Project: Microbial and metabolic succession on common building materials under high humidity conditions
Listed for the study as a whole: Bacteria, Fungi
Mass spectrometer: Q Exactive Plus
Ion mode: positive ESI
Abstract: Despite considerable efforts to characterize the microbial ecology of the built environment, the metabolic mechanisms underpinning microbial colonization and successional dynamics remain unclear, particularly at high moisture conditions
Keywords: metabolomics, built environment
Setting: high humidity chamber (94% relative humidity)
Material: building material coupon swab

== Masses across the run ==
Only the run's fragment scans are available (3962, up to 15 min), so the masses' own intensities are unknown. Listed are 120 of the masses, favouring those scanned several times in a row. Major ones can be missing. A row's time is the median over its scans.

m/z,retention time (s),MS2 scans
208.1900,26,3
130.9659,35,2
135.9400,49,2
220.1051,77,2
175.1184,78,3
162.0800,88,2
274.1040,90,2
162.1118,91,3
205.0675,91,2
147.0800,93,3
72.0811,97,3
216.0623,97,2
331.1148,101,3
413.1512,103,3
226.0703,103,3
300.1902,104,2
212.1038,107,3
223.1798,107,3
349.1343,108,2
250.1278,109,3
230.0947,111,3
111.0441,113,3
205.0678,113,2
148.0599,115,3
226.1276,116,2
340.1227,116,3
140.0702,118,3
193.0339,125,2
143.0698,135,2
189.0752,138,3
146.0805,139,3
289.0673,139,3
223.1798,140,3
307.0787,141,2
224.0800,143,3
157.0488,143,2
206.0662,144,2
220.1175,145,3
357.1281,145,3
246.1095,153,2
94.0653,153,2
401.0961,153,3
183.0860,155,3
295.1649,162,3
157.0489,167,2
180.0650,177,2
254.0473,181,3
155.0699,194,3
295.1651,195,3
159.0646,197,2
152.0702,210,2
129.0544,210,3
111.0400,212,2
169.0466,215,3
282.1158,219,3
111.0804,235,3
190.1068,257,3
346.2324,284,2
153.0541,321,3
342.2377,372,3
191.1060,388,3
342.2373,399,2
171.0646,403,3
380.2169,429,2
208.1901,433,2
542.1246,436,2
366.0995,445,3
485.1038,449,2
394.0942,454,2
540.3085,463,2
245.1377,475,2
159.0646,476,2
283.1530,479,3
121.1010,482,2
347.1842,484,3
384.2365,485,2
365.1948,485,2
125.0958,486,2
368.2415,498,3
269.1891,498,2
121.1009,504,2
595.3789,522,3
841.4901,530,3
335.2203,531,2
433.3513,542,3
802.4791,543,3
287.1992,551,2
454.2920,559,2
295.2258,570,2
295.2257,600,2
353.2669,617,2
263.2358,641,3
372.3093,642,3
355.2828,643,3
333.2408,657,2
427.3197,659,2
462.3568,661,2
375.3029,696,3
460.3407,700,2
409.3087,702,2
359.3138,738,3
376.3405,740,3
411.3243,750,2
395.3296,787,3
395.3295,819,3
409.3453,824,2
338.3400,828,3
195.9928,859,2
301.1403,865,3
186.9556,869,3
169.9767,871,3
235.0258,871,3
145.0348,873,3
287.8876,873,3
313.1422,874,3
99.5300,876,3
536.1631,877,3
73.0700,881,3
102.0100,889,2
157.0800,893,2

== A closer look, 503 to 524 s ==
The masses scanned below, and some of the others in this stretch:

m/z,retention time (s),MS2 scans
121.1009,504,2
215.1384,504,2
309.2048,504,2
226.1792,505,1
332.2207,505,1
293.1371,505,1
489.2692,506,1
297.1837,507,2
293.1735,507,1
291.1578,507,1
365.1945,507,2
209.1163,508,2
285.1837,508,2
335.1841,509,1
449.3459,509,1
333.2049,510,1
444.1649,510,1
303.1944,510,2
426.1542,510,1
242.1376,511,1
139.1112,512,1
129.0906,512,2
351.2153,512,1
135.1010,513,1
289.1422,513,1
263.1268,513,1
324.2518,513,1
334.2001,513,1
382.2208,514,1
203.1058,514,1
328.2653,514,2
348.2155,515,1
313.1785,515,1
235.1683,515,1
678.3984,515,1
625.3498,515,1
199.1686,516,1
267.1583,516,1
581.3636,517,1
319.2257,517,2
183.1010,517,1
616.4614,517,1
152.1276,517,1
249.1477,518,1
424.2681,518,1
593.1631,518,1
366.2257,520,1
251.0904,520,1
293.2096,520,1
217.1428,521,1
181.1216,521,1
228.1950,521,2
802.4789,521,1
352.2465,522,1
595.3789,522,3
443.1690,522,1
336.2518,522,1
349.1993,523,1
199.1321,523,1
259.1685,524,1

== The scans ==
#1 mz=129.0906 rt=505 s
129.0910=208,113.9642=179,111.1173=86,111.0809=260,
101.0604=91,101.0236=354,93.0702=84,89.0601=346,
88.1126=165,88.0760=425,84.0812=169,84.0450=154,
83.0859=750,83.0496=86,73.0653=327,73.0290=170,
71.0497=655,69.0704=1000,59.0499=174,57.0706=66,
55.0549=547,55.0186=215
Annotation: Precursor loses H2O to 111.0809, CH2O2 to 83.0859, C4H8 to 73.0290, C2H4O2 to 69.0704. Fragments with one fitting formula: 111.0809 C7H11O+, 89.0601 C4H9O2+, 88.0760 C4H10NO+, 84.0812 C5H10N+, 84.0450 C4H6NO+, 83.0859 C6H11+, 83.0496 C5H7O+, 73.0653 C4H9O+, 73.0290 C3H5O2+, 71.0497 C4H7O+, 69.0704 C5H9+. Often a marker: 89.0601 (polyethylene glycol unit), 84.0812 (lysine or pipecolate immonium), 84.0450 (glutamate or glutamine fragment); isomers are possible. No confident formula. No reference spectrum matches.

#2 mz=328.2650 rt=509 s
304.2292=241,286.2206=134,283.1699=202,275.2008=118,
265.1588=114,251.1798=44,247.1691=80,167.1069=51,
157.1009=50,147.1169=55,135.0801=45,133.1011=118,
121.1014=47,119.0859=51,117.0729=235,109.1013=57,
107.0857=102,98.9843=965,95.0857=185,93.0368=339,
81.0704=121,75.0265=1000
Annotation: Fragments with one fitting formula: 157.1009 C12H13+, 147.1169 C11H15+, 133.1011 C10H13+, 119.0859 C9H11+, 109.1013 C8H13+, 107.0857 C8H11+, 95.0857 C7H11+, 81.0704 C6H9+. No confident formula. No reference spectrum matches.

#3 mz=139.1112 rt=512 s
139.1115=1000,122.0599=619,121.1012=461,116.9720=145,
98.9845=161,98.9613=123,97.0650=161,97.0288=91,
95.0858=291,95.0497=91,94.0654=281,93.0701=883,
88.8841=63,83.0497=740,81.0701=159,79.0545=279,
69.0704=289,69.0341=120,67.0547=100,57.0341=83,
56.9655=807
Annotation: Composition C9H15O+; not identified further.
Fragment ions: 139.1115 = C9H15O+ precursor; 121.1012 = C9H13+ (H2O lost); 97.0650 = C6H9O+ (C3H6 lost); 95.0858 = C7H11+ (C2H4O lost); 95.0497 = C6H7O+ (C3H8 lost); 93.0701 = C7H9+ (C2H6O lost); 83.0497 = C5H7O+ (C4H8 lost); 81.0701 = C6H9+ (C3H6O lost); 79.0545 = C6H7+ (C3H8O lost); 69.0704 = C5H9+ (C4H6O lost); 69.0341 = C4H5O+ (C5H10 lost); 67.0547 = C5H7+ (C4H8O lost); 57.0341 = C3H5O+ (C6H10 lost)

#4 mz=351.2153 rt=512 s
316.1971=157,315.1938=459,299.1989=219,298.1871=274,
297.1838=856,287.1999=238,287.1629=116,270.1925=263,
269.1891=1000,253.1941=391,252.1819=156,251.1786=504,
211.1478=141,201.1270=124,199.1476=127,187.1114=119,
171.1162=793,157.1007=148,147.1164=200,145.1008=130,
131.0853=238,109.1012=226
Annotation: C20H31O5+; most likely C20H30O5 as [M+H]+. No structure assigned.
Fragment ions: 315.1938 = C20H27O3+ (2 H2O lost); 297.1838 = C20H25O2+ (3 H2O lost); 287.1999 = C19H27O2+ (CH2O2 + H2O lost); 287.1629 = C18H23O3+; 269.1891 = C19H25O+; 253.1941 = C19H25+; 251.1786 = C19H23+; 201.1270 = C14H17O+ (C6H14O4 lost); 199.1476 = C15H19+ (C5H12O5 lost); 187.1114 = C13H15O+ (C7H16O4 lost); 171.1162 = C13H15+ (C7H16O5 lost); 157.1007 = C12H13+ (C8H18O5 lost); 147.1164 = C11H15+; 145.1008 = C11H13+; 131.0853 = C10H11+; 109.1012 = C8H13+

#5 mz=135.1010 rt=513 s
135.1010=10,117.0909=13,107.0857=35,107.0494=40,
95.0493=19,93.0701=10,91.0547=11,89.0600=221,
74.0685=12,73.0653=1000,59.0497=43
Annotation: [M+H]+ of C6H14O3, probably 2-(2-Ethoxyethoxy)ethanol, CCOCCOCCO.
Chance of each structure for C6H14O3 [M+H]+: 2-(2-Ethoxyethoxy)ethanol, CCOCCOCCO: 0.80; not listed: 0.20
Fragment ions: 135.1010 = C6H15O3+ precursor; 89.0600 = C4H9O2+ (C2H6O lost); 73.0653 = C4H9O+ (C2H6O2 lost); 59.0497 = C3H7O+ (C3H8O2 lost)

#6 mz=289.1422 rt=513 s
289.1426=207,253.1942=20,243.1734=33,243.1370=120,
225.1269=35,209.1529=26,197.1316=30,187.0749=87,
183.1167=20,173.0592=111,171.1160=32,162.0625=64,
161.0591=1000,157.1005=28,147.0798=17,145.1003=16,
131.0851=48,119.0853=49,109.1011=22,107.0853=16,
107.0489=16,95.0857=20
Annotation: Tentatively CC1(C(=O)O)CCCC2(C)c3ccc(O)cc3C(=O)CC12 (C17H20O4, [M+H]+).
Chance of each structure for C17H20O4 [M+H]+: CC1(C(=O)O)CCCC2(C)c3ccc(O)cc3C(=O)CC12: 0.64; CC1(C(=O)O)CCCC2(C)c3cc(O)ccc3C(=O)CC12 (in silico): 0.03; not listed: 0.33
Fragment ions: 289.1426 = C17H21O4+ precursor; 243.1370 = C16H19O2+ (CH2O2 lost); 187.0749 = C12H11O2+ (C5H10O2 lost); 173.0592 = C11H9O2+ (C6H12O2 lost); 161.0591 = C10H9O2+ (C7H12O2 lost); 131.0851 = C10H11+ (C7H10O4 lost); 119.0853 = C9H11+ (C8H10O4 lost)

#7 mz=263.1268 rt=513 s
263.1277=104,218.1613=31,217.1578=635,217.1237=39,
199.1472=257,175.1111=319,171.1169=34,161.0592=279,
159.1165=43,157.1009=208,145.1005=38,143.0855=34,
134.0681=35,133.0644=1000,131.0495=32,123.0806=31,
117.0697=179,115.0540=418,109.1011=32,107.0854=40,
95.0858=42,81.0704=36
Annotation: C15H19O4+; most likely C15H18O4 as [M+H]+. No structure assigned.
Fragment ions: 263.1277 = C15H19O4+ precursor; 175.1111 = C12H15O+ (C3H4O3 lost); 161.0592 = C10H9O2+ (C5H10O2 lost); 159.1165 = C12H15+ (C3H4O4 lost); 157.1009 = C12H13+ (C3H6O4 lost); 133.0644 = C9H9O+ (C6H10O3 lost); 117.0697 = C9H9+ (C6H10O4 lost); 115.0540 = C9H7+ (C6H12O4 lost); 95.0858 = C7H11+ (C8H8O4 lost)

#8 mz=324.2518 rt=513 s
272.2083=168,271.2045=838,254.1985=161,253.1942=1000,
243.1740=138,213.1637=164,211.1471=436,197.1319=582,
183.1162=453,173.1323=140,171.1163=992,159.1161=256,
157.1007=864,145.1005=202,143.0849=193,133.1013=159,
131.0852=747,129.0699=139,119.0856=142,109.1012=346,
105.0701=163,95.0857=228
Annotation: [M+NH4]+ of C19H30O3; a weak lead is CC12CC(O)C3C(CCC4CC(O)CCC43C)C1CCC2=O or something close to it.
Chance of each structure for C19H30O3 [M+NH4]+: CC12CC(O)C3C(CCC4CC(O)CCC43C)C1CCC2=O: 0.40; 3beta,7alpha-dihydroxy-5alpha-androstan-17-one, CC12CCC3C(C(O)CC4CC(O)CCC43C)C1CCC2=O: 0.13; CC12CCC3C(CC(O)C4CC(O)CCC43C)C1CCC2=O: 0.05; CC12CCCC1C1CC(O)C3CC(=O)CCC3(C)C1C(O)C2: 0.05; CC12CCCC1C1C(=O)CC3CC(O)CCC3(C)C1C(O)C2: 0.05; not listed: 0.32
Fragment ions: 271.2045 = C19H27O+ (2 H2O + NH3 lost); 253.1942 = C19H25+; 243.1740 = C17H23O+; 213.1637 = C16H21+; 211.1471 = C16H19+; 173.1323 = C13H17+; 171.1163 = C13H15+; 159.1161 = C12H15+; 157.1007 = C12H13+; 145.1005 = C11H13+; 143.0849 = C11H11+; 133.1013 = C10H13+ (C9H21NO3 lost); 131.0852 = C10H11+; 129.0699 = C10H9+; 119.0856 = C9H11+; 109.1012 = C8H13+; 105.0701 = C8H9+; 95.0857 = C7H11+

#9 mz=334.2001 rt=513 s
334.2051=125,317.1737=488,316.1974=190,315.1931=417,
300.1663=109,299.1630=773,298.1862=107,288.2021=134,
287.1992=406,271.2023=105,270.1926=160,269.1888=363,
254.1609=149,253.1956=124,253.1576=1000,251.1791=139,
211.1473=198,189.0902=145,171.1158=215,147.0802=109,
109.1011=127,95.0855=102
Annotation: C19H28NO4+; most likely C19H24O4 as [M+NH4]+. No structure assigned.
Chance of each structure for C19H24O4 [M+NH4]+: CC(=O)c1ccc2c(c1)C(O)CC1C(C)(C(=O)O)CCCC21C: 0.35; not listed: 0.65
Fragment ions: 317.1737 = C19H25O4+ (NH3 lost); 299.1630 = C19H23O3+ (H2O + NH3 lost); 253.1576 = C18H21O+; 211.1473 = C16H19+ (C3H9NO4 lost); 189.0902 = C12H13O2+ (C7H15NO2 lost); 171.1158 = C13H15+ (C6H13NO4 lost); 147.0802 = C10H11O+ (C9H17NO3 lost); 109.1011 = C8H13+; 95.0855 = C7H11+

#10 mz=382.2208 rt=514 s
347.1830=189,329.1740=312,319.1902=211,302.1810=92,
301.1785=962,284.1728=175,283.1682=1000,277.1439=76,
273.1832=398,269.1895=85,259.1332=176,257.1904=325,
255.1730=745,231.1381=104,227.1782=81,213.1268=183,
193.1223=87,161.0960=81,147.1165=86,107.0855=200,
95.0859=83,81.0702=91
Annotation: C20H32NO6+; most likely C20H28O6 as [M+NH4]+. No structure assigned.
Chance of each structure for C20H28O6 [M+NH4]+: C=C1CC2(C=O)CC1(O)CCC2C1(C)CCCC(C)(C(=O)O)C1C(=O)O: 0.09; C=C1CCC2C(C)(C(=O)O)CCCC2(C)C1CCC(=CC(=O)O)C(=O)O: 0.04; not listed: 0.87
Fragment ions: 329.1740 = C20H25O4+ (2 H2O + NH3 lost); 319.1902 = C19H27O4+ (CH5NO2 lost); 301.1785 = C19H25O3+; 283.1682 = C19H23O2+; 277.1439 = C16H21O4+ (C4H11NO2 lost); 269.1895 = C19H25O+; 257.1904 = C18H25O+ (C2H7NO5 lost); 255.1730 = C18H23O+; 231.1381 = C15H19O2+ (C5H13NO4 lost); 227.1782 = C17H23+ (C3H9NO6 lost); 193.1223 = C12H17O2+ (C8H15NO4 lost); 161.0960 = C11H13O+; 147.1165 = C11H15+; 107.0855 = C8H11+; 95.0859 = C7H11+; 81.0702 = C6H9+

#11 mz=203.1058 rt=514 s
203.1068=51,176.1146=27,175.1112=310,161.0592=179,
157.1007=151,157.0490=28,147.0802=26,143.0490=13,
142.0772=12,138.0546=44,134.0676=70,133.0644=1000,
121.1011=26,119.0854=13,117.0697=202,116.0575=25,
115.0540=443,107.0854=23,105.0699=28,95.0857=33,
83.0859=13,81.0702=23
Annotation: Composition C13H15O2+; not identified further.
Fragment ions: 203.1068 = C13H15O2+ precursor; 175.1112 = C12H15O+ (CO lost); 161.0592 = C10H9O2+ (C3H6 lost); 157.1007 = C12H13+ (CH2O2 lost); 133.0644 = C9H9O+ (C4H6O lost); 117.0697 = C9H9+ (C4H6O2 lost); 115.0540 = C9H7+ (C4H8O2 lost)

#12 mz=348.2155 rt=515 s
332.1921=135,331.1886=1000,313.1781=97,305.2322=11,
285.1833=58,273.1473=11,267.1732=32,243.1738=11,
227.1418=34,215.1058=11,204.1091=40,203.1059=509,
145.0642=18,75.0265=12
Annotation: C20H30NO4+; most likely C20H26O4 as [M+NH4]+. No structure assigned. Class: Prenol lipids.
Chance of each structure for C20H26O4 [M+NH4]+: 15-Hydroxy-7-oxodehydroabietic acid, CC(C)(O)c1ccc2c(c1)C(=O)CC1C(C)(C(=O)O)CCCC21C: 0.17; not listed: 0.83
Fragment ions: 331.1886 = C20H27O4+ (NH3 lost); 313.1781 = C20H25O3+ (H2O + NH3 lost); 285.1833 = C19H25O2+ (CH5NO2 lost); 203.1059 = C13H15O2+ (C7H15NO2 lost)

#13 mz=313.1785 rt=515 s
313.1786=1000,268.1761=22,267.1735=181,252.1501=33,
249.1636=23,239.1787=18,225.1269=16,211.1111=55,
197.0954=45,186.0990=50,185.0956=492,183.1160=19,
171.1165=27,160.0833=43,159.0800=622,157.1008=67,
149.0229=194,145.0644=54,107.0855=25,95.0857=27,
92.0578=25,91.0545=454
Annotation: Composition C20H25O3+; not identified further.
Fragment ions: 313.1786 = C20H25O3+ precursor; 267.1735 = C19H23O+ (CH2O2 lost); 211.1111 = C15H15O+ (C5H10O2 lost); 197.0954 = C14H13O+ (C6H12O2 lost); 185.0956 = C13H13O+ (C7H12O2 lost); 171.1165 = C13H15+ (C7H10O3 lost); 159.0800 = C11H11O+ (C9H14O2 lost); 157.1008 = C12H13+ (C8H12O3 lost); 149.0229 = C8H5O3+ (C12H20 lost); 145.0644 = C10H9O+ (C10H16O2 lost); 107.0855 = C8H11+; 95.0857 = C7H11+; 91.0545 = C7H7+

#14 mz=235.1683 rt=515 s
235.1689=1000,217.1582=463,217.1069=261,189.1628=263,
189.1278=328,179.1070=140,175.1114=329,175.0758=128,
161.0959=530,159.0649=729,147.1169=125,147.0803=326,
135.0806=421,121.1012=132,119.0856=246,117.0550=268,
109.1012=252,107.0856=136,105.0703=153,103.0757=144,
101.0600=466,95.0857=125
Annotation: C15H23O2+; most likely C15H22O2 as [M+H]+. No structure assigned.
Fragment ions: 235.1689 = C15H23O2+ precursor; 217.1582 = C15H21O+ (H2O lost); 189.1628 = C14H21+ (CH2O2 lost); 189.1278 = C13H17O+ (C2H6O lost); 179.1070 = C11H15O2+ (C4H8 lost); 175.1114 = C12H15O+ (C3H8O lost); 161.0959 = C11H13O+ (C4H10O lost); 147.1169 = C11H15+ (C4H8O2 lost); 147.0803 = C10H11O+ (C5H12O lost); 135.0806 = C9H11O+ (C6H12O lost); 121.1012 = C9H13+ (C6H10O2 lost); 119.0856 = C9H11+ (C6H12O2 lost); 109.1012 = C8H13+ (C7H10O2 lost); 107.0856 = C8H11+ (C7H12O2 lost); 105.0703 = C8H9+ (C7H14O2 lost); 103.0757 = C5H11O2+ (C10H12 lost); 101.0600 = C5H9O2+ (C10H14 lost); 95.0857 = C7H11+ (C8H12O2 lost)

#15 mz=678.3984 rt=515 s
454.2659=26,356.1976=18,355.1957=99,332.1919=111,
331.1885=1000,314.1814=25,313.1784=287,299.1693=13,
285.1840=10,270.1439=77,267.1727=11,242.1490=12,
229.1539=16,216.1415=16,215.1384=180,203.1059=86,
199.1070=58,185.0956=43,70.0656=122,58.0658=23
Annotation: Elutes with scan 12, and together they fit one molecule, C20H26O4, as [M+NH4]+ there and [2M+NH4]+ here. The ion is then C40H56NO8+.

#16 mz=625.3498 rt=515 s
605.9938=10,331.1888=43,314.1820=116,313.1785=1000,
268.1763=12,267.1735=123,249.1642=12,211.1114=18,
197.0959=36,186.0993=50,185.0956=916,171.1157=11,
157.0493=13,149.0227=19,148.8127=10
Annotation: Composition C40H49O6+; not identified further.
Fragment ions: 331.1888 = C20H27O4+; 313.1785 = C20H25O3+; 267.1735 = C19H23O+; 185.0956 = C13H13O+

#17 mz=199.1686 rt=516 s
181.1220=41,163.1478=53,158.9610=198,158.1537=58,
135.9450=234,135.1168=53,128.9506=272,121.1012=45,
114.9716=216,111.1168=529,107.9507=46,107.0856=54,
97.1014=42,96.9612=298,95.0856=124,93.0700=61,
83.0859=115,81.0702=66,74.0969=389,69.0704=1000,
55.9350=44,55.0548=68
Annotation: C12H23O2+; most likely C12H22O2 as [M+H]+. No structure assigned.
Fragment ions: 163.1478 = C12H19+ (2 H2O lost); 135.1168 = C10H15+; 121.1012 = C9H13+; 111.1168 = C8H15+ (C4H8O2 lost); 107.0856 = C8H11+; 97.1014 = C7H13+ (C5H10O2 lost); 95.0856 = C7H11+ (C5H12O2 lost); 93.0700 = C7H9+; 83.0859 = C6H11+ (C6H12O2 lost); 81.0702 = C6H9+ (C6H14O2 lost); 69.0704 = C5H9+ (C7H14O2 lost); 55.0548 = C4H7+ (C8H16O2 lost)

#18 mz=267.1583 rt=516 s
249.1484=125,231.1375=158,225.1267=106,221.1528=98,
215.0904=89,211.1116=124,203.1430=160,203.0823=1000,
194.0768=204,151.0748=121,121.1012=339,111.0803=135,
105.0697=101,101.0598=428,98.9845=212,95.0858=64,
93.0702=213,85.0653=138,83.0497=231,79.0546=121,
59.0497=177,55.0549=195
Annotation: Composition C15H23O4+; not identified further.
Fragment ions: 249.1484 = C15H21O3+ (H2O lost); 231.1375 = C15H19O2+ (2 H2O lost); 221.1528 = C14H21O2+ (CH2O2 lost); 203.1430 = C14H19O+ (CH2O2 + H2O lost); 151.0748 = C9H11O2+ (C6H12O2 lost); 121.1012 = C9H13+ (C6H10O4 lost); 111.0803 = C7H11O+ (C8H12O3 lost); 105.0697 = C8H9+ (C7H14O4 lost); 101.0598 = C5H9O2+ (C10H14O2 lost); 95.0858 = C7H11+ (C8H12O4 lost); 93.0702 = C7H9+ (C8H14O4 lost); 85.0653 = C5H9O+ (C10H14O3 lost); 83.0497 = C5H7O+ (C10H16O3 lost); 79.0546 = C6H7+ (C9H16O4 lost); 59.0497 = C3H7O+; 55.0549 = C4H7+

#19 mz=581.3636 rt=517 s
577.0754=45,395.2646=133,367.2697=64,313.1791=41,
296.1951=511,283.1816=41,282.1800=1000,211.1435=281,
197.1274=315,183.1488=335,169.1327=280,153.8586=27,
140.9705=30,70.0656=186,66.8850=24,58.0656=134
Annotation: C28H49N6O7+; most likely C28H48N6O7 as [M+H]+. No structure assigned. Class: Polypeptides.
Fragment ions: 395.2646 = C20H35N4O4+ (C8H14N2O3 lost); 313.1791 = C20H25O3+; 282.1800 = C14H24N3O3+; 211.1435 = C11H19N2O2+; 197.1274 = C10H17N2O2+; 183.1488 = C10H19N2O+; 169.1327 = C9H17N2O+; 70.0656 = C4H8N+; 58.0656 = C3H8N+

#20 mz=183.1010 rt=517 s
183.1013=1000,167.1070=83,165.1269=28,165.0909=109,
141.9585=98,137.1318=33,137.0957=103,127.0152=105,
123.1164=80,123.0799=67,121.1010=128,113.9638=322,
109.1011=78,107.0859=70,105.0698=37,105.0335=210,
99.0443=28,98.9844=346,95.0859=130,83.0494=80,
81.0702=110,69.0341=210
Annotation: C10H15O3+; most likely C10H14O3 as [M+H]+. No structure assigned.
Fragment ions: 183.1013 = C10H15O3+ precursor; 165.0909 = C10H13O2+ (H2O lost); 137.0957 = C9H13O+ (CH2O2 lost); 123.0799 = C8H11O+ (C2H4O2 lost); 121.1010 = C9H13+ (CH2O3 lost); 109.1011 = C8H13+ (C2H2O3 lost); 107.0859 = C8H11+ (C2H4O3 lost); 105.0698 = C8H9+ (C2H6O3 lost); 105.0335 = C7H5O+; 99.0443 = C5H7O2+ (C5H8O lost); 95.0859 = C7H11+ (C3H4O3 lost); 83.0494 = C5H7O+ (C5H8O2 lost); 81.0702 = C6H9+ (C4H6O3 lost); 69.0341 = C4H5O+ (C6H10O2 lost)

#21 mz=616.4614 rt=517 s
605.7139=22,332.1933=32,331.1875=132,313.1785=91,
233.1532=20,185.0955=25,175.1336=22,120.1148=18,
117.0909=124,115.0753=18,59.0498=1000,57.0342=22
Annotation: [M+NH4]+ of C30H62O11, probably PPG (10), CC(O)COC(C)COC(C)COC(C)COC(C)COC(C)COC(C)COC(C)COC(C)COC(C)CO.
Chance of each structure for C30H62O11 [M+NH4]+: PPG (10), CC(O)COC(C)COC(C)COC(C)COC(C)COC(C)COC(C)COC(C)COC(C)COC(C)CO: 0.79; CC(O)COC(C)COC(C)COC(C)COC(C)COCC(C)OCC(C)OCC(C)OCC(C)OCC(C)O: 0.06; not listed: 0.15
Fragment ions: 313.1785 = C20H25O3+; 117.0909 = C6H13O2+; 59.0498 = C3H7O+

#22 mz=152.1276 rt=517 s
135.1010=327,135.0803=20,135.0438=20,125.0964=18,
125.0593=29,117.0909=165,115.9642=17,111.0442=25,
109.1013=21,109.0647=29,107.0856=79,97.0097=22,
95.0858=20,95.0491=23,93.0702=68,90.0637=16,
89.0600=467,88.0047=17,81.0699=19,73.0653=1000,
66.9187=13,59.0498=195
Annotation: [M+NH4]+ of C6H14O3; a weak lead is 2-(2-Ethoxyethoxy)ethanol, CCOCCOCCO or something close to it. Class: Organooxygen compounds.
Chance of each structure for C6H14O3 [M+NH4]+: 2-(2-Ethoxyethoxy)ethanol, CCOCCOCCO: 0.50; not listed: 0.50
Fragment ions: 135.1010 = C6H15O3+ (NH3 lost); 117.0909 = C6H13O2+ (H2O + NH3 lost); 89.0600 = C4H9O2+; 73.0653 = C4H9O+; 59.0498 = C3H7O+

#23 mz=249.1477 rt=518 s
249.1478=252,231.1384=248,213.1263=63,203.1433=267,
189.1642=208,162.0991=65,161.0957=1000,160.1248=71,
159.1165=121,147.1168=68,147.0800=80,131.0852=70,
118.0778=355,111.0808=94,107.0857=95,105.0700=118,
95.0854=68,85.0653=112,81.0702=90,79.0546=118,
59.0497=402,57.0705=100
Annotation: Composition C15H21O3+; not identified further.
Fragment ions: 249.1478 = C15H21O3+ precursor; 231.1384 = C15H19O2+ (H2O lost); 213.1263 = C15H17O+ (2 H2O lost); 203.1433 = C14H19O+ (CH2O2 lost); 161.0957 = C11H13O+ (C4H8O2 lost); 159.1165 = C12H15+ (C3H6O3 lost); 147.1168 = C11H15+ (C4H6O3 lost); 147.0800 = C10H11O+ (C5H10O2 lost); 131.0852 = C10H11+ (C5H10O3 lost); 118.0778 = C9H10+•; 111.0808 = C7H11O+ (C8H10O2 lost); 107.0857 = C8H11+ (C7H10O3 lost); 105.0700 = C8H9+ (C7H12O3 lost); 95.0854 = C7H11+ (C8H10O3 lost); 85.0653 = C5H9O+ (C10H12O2 lost); 81.0702 = C6H9+ (C9H12O3 lost); 79.0546 = C6H7+ (C9H14O3 lost); 59.0497 = C3H7O+ (C12H14O2 lost); 57.0705 = C4H9+ (C11H12O3 lost)

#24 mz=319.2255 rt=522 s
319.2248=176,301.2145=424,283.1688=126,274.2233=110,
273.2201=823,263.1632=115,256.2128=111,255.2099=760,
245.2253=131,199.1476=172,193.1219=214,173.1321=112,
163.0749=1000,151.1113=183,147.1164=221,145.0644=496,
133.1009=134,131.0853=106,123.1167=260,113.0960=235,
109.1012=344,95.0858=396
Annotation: Composition C20H31O3+; not identified further.
Fragment ions: 319.2248 = C20H31O3+ precursor; 301.2145 = C20H29O2+ (H2O lost); 273.2201 = C19H29O+ (CH2O2 lost); 263.1632 = C16H23O3+ (C4H8 lost); 255.2099 = C19H27+ (CH2O2 + H2O lost); 245.2253 = C18H29+ (C2H2O3 lost); 199.1476 = C15H19+ (C5H12O3 lost); 193.1219 = C12H17O2+ (C8H14O lost); 173.1321 = C13H17+ (C7H14O3 lost); 163.0749 = C10H11O2+ (C10H20O lost); 151.1113 = C10H15O+ (C10H16O2 lost); 147.1164 = C11H15+ (C9H16O3 lost); 145.0644 = C10H9O+ (C10H22O2 lost); 133.1009 = C10H13+ (C10H18O3 lost); 131.0853 = C10H11+ (C10H20O3 lost); 123.1167 = C9H15+ (C11H16O3 lost); 113.0960 = C7H13O+; 109.1012 = C8H13+; 95.0858 = C7H11+

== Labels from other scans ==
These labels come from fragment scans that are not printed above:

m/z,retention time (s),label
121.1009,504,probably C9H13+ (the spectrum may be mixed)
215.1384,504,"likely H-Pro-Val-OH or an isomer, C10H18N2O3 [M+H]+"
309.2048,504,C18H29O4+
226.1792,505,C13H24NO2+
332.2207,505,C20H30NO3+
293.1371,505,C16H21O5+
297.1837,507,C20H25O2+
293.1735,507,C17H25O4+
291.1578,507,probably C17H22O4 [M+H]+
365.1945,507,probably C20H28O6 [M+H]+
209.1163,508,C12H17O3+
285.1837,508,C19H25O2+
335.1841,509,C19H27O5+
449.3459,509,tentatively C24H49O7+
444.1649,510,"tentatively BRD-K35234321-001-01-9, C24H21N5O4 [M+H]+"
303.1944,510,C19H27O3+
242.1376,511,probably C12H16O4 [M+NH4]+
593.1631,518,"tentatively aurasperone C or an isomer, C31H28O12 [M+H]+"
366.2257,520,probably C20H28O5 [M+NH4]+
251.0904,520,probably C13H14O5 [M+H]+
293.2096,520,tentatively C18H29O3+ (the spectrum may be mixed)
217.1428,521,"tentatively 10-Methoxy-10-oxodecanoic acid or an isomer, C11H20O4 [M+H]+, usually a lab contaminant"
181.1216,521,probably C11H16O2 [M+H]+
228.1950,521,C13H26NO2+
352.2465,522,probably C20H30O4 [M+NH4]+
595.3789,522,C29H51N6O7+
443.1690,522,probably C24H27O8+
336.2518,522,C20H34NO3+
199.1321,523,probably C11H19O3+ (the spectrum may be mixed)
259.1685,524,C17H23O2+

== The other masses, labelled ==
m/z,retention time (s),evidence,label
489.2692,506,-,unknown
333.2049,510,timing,probably [M+H-H2O]+ of the molecule that gives 351.2153 (C20H30O5)
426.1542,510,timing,probably [M+H-H2O]+ of the molecule that gives 444.1649 (tentatively BRD-K35234321-001-01-9)
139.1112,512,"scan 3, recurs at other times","C9H15O+ (perhaps background, or a peak's tail)"
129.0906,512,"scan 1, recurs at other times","unknown (perhaps background, or a peak's tail)"
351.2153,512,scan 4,probably C20H30O5 [M+H]+
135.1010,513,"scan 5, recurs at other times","likely 2-(2-Ethoxyethoxy)ethanol, C6H14O3 [M+H]+, usually a lab contaminant (perhaps background, or a peak's tail)"
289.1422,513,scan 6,"tentatively CC1(C(=O)O)CCCC2(C)c3ccc(O)cc3C(=O)CC12, C17H20O4 [M+H]+"
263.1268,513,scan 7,probably C15H18O4 [M+H]+
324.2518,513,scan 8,"tentatively CC12CC(O)C3C(CCC4CC(O)CCC43C)C1CCC2=O or an isomer, C19H30O3 [M+NH4]+"
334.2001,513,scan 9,probably C19H24O4 [M+NH4]+
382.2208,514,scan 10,probably C20H28O6 [M+NH4]+
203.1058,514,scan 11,C13H15O2+
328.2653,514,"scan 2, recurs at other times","unknown (perhaps background, or a peak's tail)"
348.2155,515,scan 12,probably C20H26O4 [M+NH4]+
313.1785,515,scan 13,C20H25O3+
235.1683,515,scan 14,probably C15H22O2 [M+H]+
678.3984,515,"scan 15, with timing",probably [2M+NH4]+ of the molecule that gives 348.2155 (C20H26O4)
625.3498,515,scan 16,C40H49O6+
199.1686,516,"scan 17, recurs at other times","probably C12H22O2 [M+H]+ (perhaps background, or a peak's tail)"
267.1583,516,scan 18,C15H23O4+
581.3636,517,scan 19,probably C28H48N6O7 [M+H]+
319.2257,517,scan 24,C20H31O3+
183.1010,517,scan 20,probably C10H14O3 [M+H]+
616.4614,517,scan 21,"likely PPG (10), C30H62O11 [M+NH4]+, usually a lab contaminant"
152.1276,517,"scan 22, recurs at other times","tentatively 2-(2-Ethoxyethoxy)ethanol or an isomer, C6H14O3 [M+NH4]+, usually a lab contaminant (perhaps background, or a peak's tail)"
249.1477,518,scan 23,C15H21O3+
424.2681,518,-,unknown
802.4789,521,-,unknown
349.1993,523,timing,probably [M+H]+ of the molecule that gives 366.2257 (C20H28O5)

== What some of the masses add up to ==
- At 510 s, 2 masses probably come from one molecule, tentatively BRD-K35234321-001-01-9 (C24H21N5O4): 444.1649 [M+H]+ and 426.1542 [M+H-H2O]+.
- At 512 s, 2 masses probably come from one molecule, C20H30O5: 351.2153 [M+H]+ and 333.2049 [M+H-H2O]+.
- At 515 s, 2 masses probably come from one molecule, C20H26O4: 348.2155 [M+NH4]+ and 678.3984 [2M+NH4]+.
- At 520 s, 2 masses probably come from one molecule, C20H28O5: 366.2257 [M+NH4]+ and 349.1993 [M+H]+.